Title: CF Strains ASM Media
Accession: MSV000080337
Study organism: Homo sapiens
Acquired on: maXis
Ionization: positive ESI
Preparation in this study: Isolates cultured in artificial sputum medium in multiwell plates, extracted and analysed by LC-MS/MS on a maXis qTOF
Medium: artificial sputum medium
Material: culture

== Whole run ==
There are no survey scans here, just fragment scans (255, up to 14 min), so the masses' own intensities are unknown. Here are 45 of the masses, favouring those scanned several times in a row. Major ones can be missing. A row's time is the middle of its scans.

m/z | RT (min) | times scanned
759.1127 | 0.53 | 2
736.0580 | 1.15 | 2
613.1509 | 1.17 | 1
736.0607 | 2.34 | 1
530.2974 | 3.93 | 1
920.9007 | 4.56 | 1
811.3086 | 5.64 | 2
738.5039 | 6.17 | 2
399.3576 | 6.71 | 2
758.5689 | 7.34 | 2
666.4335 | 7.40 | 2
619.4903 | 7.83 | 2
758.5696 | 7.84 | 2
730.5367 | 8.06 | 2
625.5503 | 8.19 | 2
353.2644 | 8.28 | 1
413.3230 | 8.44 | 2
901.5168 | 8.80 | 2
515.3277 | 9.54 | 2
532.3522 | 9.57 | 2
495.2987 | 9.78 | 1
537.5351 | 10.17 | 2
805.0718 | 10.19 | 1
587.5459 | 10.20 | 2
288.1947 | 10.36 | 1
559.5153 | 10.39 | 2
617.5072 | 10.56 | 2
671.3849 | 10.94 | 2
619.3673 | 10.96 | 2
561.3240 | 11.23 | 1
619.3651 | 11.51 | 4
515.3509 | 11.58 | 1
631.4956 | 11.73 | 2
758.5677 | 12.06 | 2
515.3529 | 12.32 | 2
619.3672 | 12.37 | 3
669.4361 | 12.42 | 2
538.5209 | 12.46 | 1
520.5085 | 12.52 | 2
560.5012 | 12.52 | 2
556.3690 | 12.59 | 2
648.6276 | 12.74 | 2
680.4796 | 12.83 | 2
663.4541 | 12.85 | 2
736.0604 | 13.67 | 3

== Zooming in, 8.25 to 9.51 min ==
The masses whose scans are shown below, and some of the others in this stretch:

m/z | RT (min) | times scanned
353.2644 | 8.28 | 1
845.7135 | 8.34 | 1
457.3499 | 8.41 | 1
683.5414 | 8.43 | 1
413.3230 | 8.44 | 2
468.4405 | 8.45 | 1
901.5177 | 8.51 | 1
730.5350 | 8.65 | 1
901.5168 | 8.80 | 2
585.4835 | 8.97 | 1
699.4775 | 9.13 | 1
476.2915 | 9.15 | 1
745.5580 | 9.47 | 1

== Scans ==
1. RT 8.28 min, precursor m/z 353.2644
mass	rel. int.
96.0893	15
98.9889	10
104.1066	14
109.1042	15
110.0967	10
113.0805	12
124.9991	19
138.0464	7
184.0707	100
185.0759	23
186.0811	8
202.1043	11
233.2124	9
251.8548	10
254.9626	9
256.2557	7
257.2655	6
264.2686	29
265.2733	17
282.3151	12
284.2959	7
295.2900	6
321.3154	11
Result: By mass alone: 110.0967 C7H12N+, 104.1066 C5H14NO+. No confident formula. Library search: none.

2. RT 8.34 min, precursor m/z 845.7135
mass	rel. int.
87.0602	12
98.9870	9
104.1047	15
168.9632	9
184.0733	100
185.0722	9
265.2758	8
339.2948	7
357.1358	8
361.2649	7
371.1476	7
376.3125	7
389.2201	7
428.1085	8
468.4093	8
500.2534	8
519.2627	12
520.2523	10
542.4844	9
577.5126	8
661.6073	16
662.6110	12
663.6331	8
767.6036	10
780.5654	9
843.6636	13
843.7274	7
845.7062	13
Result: Probably PC O-40:2, C48H94NO7P, as [M+NH4]+. Confidence 0.74.
Peak formulas, by exact mass:
845.7062 C48H98N2O7P+ (precursor)
662.6110 C42H80NO4+
184.0733 C5H15NO4P+

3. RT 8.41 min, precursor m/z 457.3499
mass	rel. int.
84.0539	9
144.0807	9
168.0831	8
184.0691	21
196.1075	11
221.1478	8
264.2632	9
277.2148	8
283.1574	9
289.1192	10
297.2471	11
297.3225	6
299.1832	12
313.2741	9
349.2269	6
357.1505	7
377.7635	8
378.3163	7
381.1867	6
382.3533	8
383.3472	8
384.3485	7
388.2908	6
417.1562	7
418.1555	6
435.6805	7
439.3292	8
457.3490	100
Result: Mass differences fit C2H2O3 to 383.3472. By mass alone: 144.0807 C10H10N+. No confident formula. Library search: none.

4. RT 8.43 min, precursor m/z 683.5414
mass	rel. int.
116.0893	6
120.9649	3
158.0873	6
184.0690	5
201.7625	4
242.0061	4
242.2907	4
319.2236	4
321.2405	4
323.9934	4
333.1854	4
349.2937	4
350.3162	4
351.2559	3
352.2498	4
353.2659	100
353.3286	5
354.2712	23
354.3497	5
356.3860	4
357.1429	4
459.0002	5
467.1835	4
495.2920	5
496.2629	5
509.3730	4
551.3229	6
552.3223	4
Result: Ion formula C38H76NaO8+; adduct and structure open. This scan alone may not settle the call. Confidence 0.95.
Peak formulas, by exact mass:
349.2937 C19H41O5+

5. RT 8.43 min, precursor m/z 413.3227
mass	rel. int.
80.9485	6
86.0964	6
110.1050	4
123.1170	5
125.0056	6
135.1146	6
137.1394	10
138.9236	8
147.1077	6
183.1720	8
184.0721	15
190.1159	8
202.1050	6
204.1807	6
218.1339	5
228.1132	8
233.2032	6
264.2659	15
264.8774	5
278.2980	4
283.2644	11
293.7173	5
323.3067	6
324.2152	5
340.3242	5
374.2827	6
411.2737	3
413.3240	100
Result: By mass alone: 123.1170 C9H15+, 86.0964 C5H12N+. No confident formula. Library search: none.

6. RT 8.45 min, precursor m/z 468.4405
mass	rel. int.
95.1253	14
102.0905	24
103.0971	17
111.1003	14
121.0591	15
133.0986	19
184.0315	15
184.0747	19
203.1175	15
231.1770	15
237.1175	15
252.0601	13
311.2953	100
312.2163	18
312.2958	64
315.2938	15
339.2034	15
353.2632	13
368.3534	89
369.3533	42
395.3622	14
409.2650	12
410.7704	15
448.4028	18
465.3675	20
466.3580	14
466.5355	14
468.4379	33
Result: Tentative composition C29H58NO3+. Some main peaks are unassigned, so the spectrum may be mixed.

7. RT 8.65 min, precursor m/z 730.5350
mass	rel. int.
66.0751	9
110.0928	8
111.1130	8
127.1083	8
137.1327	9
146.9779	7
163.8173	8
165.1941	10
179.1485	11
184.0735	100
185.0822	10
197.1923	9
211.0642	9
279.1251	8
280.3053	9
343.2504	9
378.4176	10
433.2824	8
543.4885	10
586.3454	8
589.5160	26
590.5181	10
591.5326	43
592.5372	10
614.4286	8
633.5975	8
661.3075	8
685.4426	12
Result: Tentative composition C40H77NO8P+. Confidence 0.74. Class: Glycerophospholipids.
Peak formulas, by exact mass:
591.5326 C38H71O4+
589.5160 C38H69O4+
543.4885 C33H68O3P+
185.0822 C9H13O4+
184.0735 C5H15NO4P+
137.1327 C10H17+

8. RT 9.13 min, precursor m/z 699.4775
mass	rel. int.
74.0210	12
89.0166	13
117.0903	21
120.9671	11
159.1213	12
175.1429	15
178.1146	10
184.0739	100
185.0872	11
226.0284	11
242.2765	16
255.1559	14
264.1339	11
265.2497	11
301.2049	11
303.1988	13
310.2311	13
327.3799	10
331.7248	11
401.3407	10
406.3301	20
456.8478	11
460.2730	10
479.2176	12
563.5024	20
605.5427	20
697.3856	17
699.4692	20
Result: Tentative composition C37H68N2O8P+.
Peak formulas, by exact mass:
699.4692 C37H68N2O8P+ (precursor)
406.3301 C25H44NO3+
264.1339 C11H23NO4P+
184.0739 C5H15NO4P+
175.1429 C8H19N2O2+
117.0903 C6H13O2+

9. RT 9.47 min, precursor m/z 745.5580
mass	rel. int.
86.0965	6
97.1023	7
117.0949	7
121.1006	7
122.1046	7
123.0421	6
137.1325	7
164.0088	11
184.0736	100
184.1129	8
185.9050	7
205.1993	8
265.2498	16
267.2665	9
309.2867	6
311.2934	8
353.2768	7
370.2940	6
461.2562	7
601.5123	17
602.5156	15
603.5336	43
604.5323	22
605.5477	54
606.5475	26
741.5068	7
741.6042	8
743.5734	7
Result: By mass alone: 137.1325 C10H17+, 97.1023 C7H13+, 86.0965 C5H12N+. No confident formula. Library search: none.

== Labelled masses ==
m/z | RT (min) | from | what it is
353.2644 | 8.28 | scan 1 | unknown
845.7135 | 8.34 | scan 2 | likely PC O-40:2, C48H94NO7P [M+NH4]+
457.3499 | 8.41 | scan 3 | unknown
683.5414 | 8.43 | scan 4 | probably C38H76NaO8+
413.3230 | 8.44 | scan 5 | unknown
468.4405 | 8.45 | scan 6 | tentatively C29H58NO3+ (the spectrum may be mixed)
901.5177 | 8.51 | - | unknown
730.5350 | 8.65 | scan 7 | tentatively C40H77NO8P+
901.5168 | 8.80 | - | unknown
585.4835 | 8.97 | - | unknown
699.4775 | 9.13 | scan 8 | tentatively C37H68N2O8P+
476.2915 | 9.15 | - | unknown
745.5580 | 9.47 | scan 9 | unknown